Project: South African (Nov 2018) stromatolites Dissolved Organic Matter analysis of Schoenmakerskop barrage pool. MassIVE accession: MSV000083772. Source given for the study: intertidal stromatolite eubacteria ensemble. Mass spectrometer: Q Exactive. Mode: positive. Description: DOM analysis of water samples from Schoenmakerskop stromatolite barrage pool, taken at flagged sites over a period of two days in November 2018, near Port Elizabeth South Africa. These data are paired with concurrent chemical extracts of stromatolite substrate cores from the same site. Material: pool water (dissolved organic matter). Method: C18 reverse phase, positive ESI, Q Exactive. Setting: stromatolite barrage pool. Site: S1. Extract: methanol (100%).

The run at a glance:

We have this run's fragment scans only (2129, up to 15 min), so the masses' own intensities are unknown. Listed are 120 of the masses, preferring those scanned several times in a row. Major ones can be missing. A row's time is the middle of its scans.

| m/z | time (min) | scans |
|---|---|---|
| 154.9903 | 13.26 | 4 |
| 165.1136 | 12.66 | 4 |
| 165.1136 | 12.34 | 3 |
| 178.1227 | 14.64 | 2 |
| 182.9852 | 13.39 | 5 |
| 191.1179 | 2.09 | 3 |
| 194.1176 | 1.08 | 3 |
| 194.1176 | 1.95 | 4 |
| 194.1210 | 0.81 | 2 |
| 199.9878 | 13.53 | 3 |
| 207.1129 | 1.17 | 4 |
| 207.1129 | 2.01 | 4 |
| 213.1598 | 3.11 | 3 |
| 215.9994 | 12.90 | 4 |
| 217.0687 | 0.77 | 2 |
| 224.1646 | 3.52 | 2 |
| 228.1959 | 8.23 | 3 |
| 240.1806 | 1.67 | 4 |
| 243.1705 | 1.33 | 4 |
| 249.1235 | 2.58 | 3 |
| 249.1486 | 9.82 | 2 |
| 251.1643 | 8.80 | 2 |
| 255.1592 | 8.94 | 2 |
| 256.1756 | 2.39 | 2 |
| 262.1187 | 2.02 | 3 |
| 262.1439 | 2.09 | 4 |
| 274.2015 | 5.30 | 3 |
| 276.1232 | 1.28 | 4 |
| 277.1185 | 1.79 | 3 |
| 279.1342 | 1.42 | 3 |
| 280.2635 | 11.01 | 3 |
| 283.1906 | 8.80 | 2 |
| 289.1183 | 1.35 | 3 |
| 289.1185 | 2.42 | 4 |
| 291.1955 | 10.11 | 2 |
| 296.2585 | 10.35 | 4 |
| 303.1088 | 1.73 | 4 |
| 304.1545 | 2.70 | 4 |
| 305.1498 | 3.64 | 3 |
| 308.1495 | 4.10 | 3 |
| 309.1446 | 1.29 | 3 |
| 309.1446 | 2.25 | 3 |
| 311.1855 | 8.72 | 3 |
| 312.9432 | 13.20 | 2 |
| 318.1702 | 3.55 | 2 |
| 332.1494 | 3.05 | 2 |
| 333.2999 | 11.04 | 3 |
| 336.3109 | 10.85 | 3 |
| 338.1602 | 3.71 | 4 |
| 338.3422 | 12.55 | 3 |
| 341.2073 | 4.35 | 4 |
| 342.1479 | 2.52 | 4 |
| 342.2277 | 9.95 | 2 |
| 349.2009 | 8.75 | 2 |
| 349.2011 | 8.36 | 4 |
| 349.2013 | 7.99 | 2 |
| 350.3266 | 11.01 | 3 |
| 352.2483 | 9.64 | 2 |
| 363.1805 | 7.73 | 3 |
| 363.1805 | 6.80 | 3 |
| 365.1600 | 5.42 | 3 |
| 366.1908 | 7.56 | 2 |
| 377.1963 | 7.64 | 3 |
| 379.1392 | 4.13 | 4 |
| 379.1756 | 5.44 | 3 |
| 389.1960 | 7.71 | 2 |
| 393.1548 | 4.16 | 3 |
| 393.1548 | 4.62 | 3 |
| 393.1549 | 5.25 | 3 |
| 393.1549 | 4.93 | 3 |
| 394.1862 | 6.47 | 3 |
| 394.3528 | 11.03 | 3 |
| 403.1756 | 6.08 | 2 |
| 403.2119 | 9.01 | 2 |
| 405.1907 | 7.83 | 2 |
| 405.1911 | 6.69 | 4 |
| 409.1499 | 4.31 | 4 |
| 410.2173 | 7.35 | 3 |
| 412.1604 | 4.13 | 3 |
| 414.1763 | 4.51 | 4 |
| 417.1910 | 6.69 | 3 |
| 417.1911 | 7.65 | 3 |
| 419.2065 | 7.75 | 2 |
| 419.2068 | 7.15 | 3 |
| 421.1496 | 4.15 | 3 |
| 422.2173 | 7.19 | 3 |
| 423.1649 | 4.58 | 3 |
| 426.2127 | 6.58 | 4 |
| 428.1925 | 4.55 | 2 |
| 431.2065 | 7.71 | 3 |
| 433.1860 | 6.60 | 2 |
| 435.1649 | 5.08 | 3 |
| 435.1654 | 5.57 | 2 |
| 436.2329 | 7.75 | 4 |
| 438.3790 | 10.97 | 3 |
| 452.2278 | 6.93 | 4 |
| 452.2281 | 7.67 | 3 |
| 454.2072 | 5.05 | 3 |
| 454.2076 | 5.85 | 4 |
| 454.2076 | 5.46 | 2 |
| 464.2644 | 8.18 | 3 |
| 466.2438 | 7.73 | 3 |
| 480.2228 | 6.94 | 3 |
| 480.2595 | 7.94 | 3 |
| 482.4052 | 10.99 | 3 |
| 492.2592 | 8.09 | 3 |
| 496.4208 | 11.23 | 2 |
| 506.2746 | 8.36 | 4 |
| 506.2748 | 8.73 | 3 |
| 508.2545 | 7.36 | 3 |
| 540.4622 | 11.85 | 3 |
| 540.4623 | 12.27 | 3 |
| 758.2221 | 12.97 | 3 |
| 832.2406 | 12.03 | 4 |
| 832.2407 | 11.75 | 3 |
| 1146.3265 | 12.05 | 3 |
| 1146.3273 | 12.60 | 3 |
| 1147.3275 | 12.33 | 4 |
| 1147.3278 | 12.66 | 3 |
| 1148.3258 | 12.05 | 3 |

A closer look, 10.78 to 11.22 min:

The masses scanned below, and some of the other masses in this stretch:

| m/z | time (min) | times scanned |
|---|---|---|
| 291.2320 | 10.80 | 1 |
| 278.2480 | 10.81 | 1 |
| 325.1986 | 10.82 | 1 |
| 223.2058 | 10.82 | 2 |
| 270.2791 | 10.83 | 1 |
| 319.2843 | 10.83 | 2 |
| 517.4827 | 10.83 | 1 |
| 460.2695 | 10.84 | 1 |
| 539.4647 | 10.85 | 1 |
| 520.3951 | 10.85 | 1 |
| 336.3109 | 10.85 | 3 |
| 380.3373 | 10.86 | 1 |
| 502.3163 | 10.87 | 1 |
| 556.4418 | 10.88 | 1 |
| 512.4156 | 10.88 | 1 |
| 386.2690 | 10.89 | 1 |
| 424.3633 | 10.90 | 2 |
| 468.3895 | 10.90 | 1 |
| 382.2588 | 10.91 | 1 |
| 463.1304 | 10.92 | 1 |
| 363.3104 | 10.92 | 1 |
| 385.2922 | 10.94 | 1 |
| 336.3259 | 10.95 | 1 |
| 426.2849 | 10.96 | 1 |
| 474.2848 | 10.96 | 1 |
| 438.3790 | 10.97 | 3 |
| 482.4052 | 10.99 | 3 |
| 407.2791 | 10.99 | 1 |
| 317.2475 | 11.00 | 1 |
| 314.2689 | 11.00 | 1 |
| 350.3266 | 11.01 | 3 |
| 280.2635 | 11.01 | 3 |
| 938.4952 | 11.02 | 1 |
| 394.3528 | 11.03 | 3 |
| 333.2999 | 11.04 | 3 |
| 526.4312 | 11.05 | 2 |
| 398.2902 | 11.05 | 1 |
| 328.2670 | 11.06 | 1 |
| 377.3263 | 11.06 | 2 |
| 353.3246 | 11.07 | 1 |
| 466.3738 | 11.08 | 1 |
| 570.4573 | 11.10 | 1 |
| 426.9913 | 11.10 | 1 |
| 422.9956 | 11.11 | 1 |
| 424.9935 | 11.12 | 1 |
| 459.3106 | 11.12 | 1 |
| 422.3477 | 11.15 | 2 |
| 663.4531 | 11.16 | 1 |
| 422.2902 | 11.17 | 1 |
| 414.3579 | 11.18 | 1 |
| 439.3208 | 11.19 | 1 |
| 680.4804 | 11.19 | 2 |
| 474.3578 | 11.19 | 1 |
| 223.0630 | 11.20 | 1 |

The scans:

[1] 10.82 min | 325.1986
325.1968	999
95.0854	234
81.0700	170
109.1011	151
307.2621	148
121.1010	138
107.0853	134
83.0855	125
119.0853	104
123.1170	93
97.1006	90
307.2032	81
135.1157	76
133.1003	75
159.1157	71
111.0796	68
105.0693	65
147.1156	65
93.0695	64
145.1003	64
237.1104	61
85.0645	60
Likely formula C16H30O5 ([M+Na]+, ion C16H30NaO5+). This ion alone may not settle the call.

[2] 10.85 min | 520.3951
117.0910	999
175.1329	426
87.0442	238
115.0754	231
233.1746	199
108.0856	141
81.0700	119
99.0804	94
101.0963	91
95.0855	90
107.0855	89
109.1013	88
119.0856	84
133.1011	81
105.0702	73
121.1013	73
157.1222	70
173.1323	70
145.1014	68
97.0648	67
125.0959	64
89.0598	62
Small ions: 117.0910 C6H13O2+, 115.0754 C6H11O2+, 99.0804 C6H11O+, 87.0442 C4H7O2+, 81.0700 C6H9+. Candidate ion formulas, none certain: C26H54N3O7+ 0.13. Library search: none.

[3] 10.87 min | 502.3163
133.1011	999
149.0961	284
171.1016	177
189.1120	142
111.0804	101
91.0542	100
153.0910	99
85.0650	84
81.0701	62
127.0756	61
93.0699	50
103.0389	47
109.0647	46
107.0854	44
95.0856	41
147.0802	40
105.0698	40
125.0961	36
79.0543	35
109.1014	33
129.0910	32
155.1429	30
Level 3: C29H40O6 | [M+NH4]+ | CCCc1ccc(C2OC(C(O)CO)C3OC(c4ccc(CCC)cc4)OC(CCC)C3O2)cc1 or isomer

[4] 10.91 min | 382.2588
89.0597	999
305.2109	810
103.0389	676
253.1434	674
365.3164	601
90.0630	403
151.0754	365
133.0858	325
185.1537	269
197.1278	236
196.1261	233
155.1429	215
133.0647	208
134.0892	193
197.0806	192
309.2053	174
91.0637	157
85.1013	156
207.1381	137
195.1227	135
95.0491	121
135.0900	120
Ion formula C21H36NO5+; adduct and structure open.

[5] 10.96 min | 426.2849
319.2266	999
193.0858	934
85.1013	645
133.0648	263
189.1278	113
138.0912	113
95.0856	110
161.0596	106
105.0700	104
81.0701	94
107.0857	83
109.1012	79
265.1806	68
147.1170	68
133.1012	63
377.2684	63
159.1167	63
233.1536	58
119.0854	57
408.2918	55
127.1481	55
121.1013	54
Likely formula C23H36O6 ([M+NH4]+, ion C23H40NO6+).

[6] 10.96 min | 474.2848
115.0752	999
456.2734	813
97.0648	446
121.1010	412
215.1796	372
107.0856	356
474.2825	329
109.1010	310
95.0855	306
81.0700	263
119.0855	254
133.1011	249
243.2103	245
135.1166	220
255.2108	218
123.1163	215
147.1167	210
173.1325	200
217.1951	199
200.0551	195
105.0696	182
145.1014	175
Ion formula C27H40NO6+; adduct and structure open.

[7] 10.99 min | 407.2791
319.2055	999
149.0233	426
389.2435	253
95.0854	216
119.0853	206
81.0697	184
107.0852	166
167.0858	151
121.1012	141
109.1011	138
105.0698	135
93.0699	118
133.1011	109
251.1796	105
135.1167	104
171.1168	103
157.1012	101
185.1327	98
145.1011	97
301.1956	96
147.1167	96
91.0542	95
Likely formula C24H38O5 ([M+H]+, ion C24H39O5+).

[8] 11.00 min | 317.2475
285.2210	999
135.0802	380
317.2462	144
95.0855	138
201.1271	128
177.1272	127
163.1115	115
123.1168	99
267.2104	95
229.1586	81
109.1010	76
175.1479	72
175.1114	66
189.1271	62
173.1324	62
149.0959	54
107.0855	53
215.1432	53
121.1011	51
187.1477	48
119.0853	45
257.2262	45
Ion formula C21H33O2+; adduct and structure open.

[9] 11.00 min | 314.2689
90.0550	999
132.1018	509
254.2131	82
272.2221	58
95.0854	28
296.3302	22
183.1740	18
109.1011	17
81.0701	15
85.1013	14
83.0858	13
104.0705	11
Likely formula C18H35NO3 ([M+H]+, ion C18H36NO3+).

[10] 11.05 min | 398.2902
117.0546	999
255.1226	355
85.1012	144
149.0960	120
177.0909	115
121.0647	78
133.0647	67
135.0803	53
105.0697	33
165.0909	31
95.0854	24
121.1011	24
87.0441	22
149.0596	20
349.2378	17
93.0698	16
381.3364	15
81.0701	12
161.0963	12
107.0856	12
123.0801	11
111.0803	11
Ion formula C22H40NO5+; adduct and structure open.

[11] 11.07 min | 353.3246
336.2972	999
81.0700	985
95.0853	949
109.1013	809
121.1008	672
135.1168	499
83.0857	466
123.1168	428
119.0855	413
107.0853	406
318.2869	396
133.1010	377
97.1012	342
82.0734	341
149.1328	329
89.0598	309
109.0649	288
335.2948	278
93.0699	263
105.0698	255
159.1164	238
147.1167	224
Mass differences fit NH3 to 336.2972, H2O + NH3 to 318.2869. Best ion formula, uncertain: C22H42NO2+. The selected precursor is its M+1 isotope peak.

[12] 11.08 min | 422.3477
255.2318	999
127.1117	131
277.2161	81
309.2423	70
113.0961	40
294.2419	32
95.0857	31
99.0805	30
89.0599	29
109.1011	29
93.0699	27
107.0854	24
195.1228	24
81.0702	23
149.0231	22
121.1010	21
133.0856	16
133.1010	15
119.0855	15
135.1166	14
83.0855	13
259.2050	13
Ion formula C22H48NO6+; adduct and structure open. This scan alone may not settle the call. Much of the strong signal is not assigned to this ion.

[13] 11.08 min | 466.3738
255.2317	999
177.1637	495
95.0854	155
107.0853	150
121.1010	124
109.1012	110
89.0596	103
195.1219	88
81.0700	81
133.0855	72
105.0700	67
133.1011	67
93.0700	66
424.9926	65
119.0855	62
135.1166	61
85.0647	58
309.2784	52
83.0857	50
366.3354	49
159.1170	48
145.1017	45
Likely formula C24H48O7 ([M+NH4]+, ion C24H52NO7+). This scan alone may not settle the call.
Possible structures for C24H48O7 [M+NH4]+ (probability): CCCCCCCCCCCCCOCCOCCOCCOCCOCC(=O)OC: 0.43; something else: 0.57

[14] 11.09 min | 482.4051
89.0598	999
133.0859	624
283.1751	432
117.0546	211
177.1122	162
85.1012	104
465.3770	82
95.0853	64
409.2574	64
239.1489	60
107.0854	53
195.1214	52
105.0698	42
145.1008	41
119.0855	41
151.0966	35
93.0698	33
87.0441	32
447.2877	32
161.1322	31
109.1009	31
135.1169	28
Assigned product ions: 465.3770 C25H53O7+, 283.1751 C12H27O7+, 239.1489 C10H23O6+, 117.0546 C5H9O3+, 95.0853 C7H11+, 85.1012 C6H13+. Likely formula C25H52O7 ([M+NH4]+, ion C25H56NO7+).
Possible structures for C25H52O7 [M+NH4]+ (probability): CCCCCCCCCCCCCOCCOCCOCCOCCOCCOCCO: 0.13; CCCCCCCCCCCC(C)OCCOCCOCCOCCOCCOCCO (in silico): 0.07; something else: 0.80

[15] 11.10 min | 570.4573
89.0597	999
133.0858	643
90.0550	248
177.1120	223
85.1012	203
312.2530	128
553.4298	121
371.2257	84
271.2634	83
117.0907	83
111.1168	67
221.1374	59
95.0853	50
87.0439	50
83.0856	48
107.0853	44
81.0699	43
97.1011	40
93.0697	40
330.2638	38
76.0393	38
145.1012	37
Ion formula C29H64NO9+; adduct and structure open.

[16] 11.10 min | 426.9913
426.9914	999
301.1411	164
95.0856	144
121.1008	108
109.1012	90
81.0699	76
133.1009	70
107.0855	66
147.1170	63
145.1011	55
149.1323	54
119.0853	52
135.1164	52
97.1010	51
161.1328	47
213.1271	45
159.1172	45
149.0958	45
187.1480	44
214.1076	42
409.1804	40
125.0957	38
Small ions: 133.1009 C10H13+, 121.1008 C9H13+, 109.1012 C8H13+, 95.0856 C7H11+, 81.0699 C6H9+. Formula: undetermined. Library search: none.

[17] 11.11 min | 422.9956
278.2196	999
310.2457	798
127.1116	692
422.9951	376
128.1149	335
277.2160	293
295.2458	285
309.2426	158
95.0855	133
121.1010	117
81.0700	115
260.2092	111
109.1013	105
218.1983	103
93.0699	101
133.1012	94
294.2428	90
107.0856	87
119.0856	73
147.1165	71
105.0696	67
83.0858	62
Small ions: 127.1116 C8H15O+, 121.1010 C9H13+, 109.1013 C8H13+, 95.0855 C7H11+, 81.0700 C6H9+. Formula: undetermined. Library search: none.

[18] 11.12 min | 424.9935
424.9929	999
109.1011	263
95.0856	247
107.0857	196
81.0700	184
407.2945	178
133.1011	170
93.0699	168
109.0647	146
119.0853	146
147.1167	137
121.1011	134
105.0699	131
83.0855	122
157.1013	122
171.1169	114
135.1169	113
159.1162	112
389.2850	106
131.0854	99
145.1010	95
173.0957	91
Small ions: 133.1011 C10H13+, 109.1011 C8H13+, 107.0857 C8H11+, 95.0856 C7H11+, 81.0700 C6H9+. Candidate ion formulas, none certain: C22H15BrClO2+ 0.46; C17H16BrCl2N4+ 0.22. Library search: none.

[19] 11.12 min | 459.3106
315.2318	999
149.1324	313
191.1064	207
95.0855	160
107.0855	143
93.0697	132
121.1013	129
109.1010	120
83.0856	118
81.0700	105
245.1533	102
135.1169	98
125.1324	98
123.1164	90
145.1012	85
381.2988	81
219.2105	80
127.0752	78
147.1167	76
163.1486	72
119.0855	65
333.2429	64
Ion formula C28H43O5+; adduct and structure open.

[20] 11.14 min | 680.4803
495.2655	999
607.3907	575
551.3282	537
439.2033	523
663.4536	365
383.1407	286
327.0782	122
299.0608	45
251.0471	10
Mass differences fit NH3 to 663.4536. Assigned product ions: 663.4536 C42H64O4P+, 607.3907 C38H56O4P+, 551.3282 C34H48O4P+, 495.2655 C30H40O4P+, 439.2033 C26H32O4P+, 383.1407 C22H24O4P+. Likely Tris(2,4-di-tert-butylphenyl)phosphate, CC(C)(C)c1ccc(OP(=O)(Oc2ccc(C(C)(C)C)cc2C(C)(C)C)Oc2ccc(C(C)(C)C)cc2C(C)(C)C)c(C(C)(C)C)c1 (C42H63O4P, [M+NH4]+). Likely class: Organic phosphoric acids and derivatives.
Possible structures for C42H63O4P [M+NH4]+ (probability): Tris(2,4-di-tert-butylphenyl)phosphate, CC(C)(C)c1ccc(OP(=O)(Oc2ccc(C(C)(C)C)cc2C(C)(C)C)Oc2ccc(C(C)(C)C)cc2C(C)(C)C)c(C(C)(C)C)c1: 0.84; something else: 0.16

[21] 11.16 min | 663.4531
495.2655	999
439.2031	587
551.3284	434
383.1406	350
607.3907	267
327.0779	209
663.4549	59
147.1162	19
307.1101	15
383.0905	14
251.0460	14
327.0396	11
Elutes with scan 20, and together they fit one molecule, C42H63O4P, as [M+NH4]+ there and [M+H]+ here. Peaks explained: 551.3284 C34H48O4P+, 495.2655 C30H40O4P+, 439.2031 C26H32O4P+, 383.1406 C22H24O4P+. [M+H]+ of Tris(2,4-di-tert-butylphenyl)phosphate (C42H63O4P); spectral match. CC(C)(C)c1ccc(OP(=O)(Oc2ccc(C(C)(C)C)cc2C(C)(C)C)Oc2ccc(C(C)(C)C)cc2C(C)(C)C)c(C(C)(C)C)c1

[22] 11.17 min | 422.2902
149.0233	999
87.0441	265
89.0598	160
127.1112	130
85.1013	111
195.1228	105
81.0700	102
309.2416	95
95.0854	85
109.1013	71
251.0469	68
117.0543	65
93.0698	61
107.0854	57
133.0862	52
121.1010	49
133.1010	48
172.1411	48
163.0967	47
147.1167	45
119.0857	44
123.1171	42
Ion formula C24H40NO5+; adduct and structure open. This scan alone may not settle the call.

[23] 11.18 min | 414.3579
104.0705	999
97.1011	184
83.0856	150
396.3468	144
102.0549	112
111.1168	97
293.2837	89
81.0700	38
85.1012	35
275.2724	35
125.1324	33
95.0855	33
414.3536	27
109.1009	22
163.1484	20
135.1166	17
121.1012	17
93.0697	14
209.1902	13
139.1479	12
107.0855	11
Assigned product ions: 104.0705 C4H10NO2+, 97.1011 C7H13+, 83.0856 C6H11+. Ion formula C24H48NO4+; adduct and structure open. Likely class: Carboxylic acids and derivatives.

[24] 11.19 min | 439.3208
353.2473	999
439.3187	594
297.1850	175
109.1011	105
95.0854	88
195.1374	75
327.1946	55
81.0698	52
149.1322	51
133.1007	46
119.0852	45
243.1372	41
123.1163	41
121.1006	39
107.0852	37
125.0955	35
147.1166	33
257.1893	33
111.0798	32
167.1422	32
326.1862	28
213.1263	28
Ion formula C29H43O3+; adduct and structure open.

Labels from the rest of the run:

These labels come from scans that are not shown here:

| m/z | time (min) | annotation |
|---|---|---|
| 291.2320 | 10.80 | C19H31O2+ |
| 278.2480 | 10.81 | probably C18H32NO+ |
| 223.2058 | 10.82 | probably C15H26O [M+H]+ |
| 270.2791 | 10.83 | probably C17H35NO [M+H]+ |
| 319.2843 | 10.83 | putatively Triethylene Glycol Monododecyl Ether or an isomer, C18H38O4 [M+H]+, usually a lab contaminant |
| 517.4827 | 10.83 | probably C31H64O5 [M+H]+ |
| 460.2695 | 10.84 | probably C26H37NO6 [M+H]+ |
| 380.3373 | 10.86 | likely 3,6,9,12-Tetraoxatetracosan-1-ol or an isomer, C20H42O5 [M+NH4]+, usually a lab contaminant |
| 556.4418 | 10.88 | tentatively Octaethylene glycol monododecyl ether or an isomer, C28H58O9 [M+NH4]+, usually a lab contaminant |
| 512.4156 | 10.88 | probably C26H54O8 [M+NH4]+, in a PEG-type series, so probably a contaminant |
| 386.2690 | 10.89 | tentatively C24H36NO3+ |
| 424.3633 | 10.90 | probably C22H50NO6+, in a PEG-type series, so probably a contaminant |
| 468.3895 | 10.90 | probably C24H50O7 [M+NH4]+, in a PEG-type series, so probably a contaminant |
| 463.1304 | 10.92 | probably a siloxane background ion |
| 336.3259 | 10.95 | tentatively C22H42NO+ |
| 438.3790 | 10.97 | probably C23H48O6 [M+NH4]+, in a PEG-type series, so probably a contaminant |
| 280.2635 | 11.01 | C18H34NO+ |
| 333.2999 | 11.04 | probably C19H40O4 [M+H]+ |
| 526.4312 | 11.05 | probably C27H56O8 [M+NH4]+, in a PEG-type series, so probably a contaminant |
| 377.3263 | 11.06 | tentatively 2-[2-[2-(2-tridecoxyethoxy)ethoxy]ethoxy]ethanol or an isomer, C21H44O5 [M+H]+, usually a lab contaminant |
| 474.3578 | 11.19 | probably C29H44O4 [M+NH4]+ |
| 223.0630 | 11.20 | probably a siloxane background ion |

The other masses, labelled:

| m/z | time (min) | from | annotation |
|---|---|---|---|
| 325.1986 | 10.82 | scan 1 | probably C16H30O5 [M+Na]+ |
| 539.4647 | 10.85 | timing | probably [M+Na]+ of the molecule that gives 517.4827 (C31H64O5) |
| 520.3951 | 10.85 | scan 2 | no label |
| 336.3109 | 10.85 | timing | probably [M+NH4]+ of the molecule that gives 319.2843 (putatively Triethylene Glycol Monododecyl Ether or an isomer), usually a lab contaminant |
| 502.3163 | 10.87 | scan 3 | tentatively CCCc1ccc(C2OC(C(O)CO)C3OC(c4ccc(CCC)cc4)OC(CCC)C3O2)cc1 or an isomer, C29H40O6 [M+NH4]+ |
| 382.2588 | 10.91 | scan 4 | C21H36NO5+ |
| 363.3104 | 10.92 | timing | probably [M+H]+ of the molecule that gives 380.3373 (likely 3,6,9,12-Tetraoxatetracosan-1-ol or an isomer), usually a lab contaminant |
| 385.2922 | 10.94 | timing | probably [M+Na]+ of the molecule that gives 380.3373 (likely 3,6,9,12-Tetraoxatetracosan-1-ol or an isomer), usually a lab contaminant |
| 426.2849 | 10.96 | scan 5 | probably C23H36O6 [M+NH4]+ |
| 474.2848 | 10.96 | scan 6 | C27H40NO6+ |
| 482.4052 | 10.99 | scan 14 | probably C25H52O7 [M+NH4]+, in a PEG-type series, so probably a contaminant |
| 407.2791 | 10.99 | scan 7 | probably C24H38O5 [M+H]+ |
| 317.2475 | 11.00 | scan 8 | C21H33O2+ |
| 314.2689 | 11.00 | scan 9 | probably C18H35NO3 [M+H]+ |
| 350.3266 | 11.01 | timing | probably [M+NH4]+ of the molecule that gives 333.2999 (C19H40O4) |
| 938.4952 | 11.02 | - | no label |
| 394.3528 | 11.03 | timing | probably [M+NH4]+ of the molecule that gives 377.3263 (C21H44O5), usually a lab contaminant |
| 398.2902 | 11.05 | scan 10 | C22H40NO5+ |
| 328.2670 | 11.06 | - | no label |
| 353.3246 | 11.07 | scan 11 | perhaps an isotope peak of C22H42NO2+ |
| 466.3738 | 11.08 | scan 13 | probably C24H48O7 [M+NH4]+ |
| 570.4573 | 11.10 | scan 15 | C29H64NO9+, in a PEG-type series, so probably a contaminant |
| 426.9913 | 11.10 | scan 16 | no label |
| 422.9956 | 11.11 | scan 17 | no label |
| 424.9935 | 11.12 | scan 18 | no label |
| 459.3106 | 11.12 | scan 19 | C28H43O5+ |
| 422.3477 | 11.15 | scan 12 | probably C22H48NO6+ (the spectrum may be mixed) |
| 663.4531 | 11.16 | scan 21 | putatively Tris(2,4-di-tert-butylphenyl)phosphate, C42H63O4P [M+H]+, usually a lab contaminant |
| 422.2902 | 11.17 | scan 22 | probably C24H40NO5+ |
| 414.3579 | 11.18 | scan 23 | C24H48NO4+ |
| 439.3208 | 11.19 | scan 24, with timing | probably [M+H-H2O]+ of the molecule that gives 474.3578 (C29H44O4) |
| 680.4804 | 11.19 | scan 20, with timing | probably [M+NH4]+ of the molecule that gives 663.4531 (putatively Tris(2,4-di-tert-butylphenyl)phosphate), usually a lab contaminant |

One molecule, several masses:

- At 10.83 min, 2 masses probably come from one molecule, putatively Triethylene Glycol Monododecyl Ether or an isomer (C18H38O4), usually a lab contaminant: 319.2843 [M+H]+ and 336.3109 [M+NH4]+.
- At 10.83 min, 2 masses probably come from one molecule, C31H64O5: 517.4827 [M+H]+ and 539.4647 [M+Na]+.
- At 10.86 min, 3 masses probably come from one molecule, likely 3,6,9,12-Tetraoxatetracosan-1-ol or an isomer (C20H42O5), usually a lab contaminant: 380.3373 [M+NH4]+, 363.3104 [M+H]+ and 385.2922 [M+Na]+.
- At 11.04 min, 2 masses probably come from one molecule, C19H40O4: 333.2999 [M+H]+ and 350.3266 [M+NH4]+.
- At 11.06 min, 2 masses probably come from one molecule, tentatively 2-[2-[2-(2-tridecoxyethoxy)ethoxy]ethoxy]ethanol or an isomer (C21H44O5), usually a lab contaminant: 377.3263 [M+H]+ and 394.3528 [M+NH4]+.
- At 11.16 min, 2 masses probably come from one molecule, putatively Tris(2,4-di-tert-butylphenyl)phosphate (C42H63O4P), usually a lab contaminant: 663.4531 [M+H]+ and 680.4804 [M+NH4]+.
- At 11.19 min, 2 masses probably come from one molecule, C29H44O4: 474.3578 [M+NH4]+ and 439.3208 [M+H-H2O]+.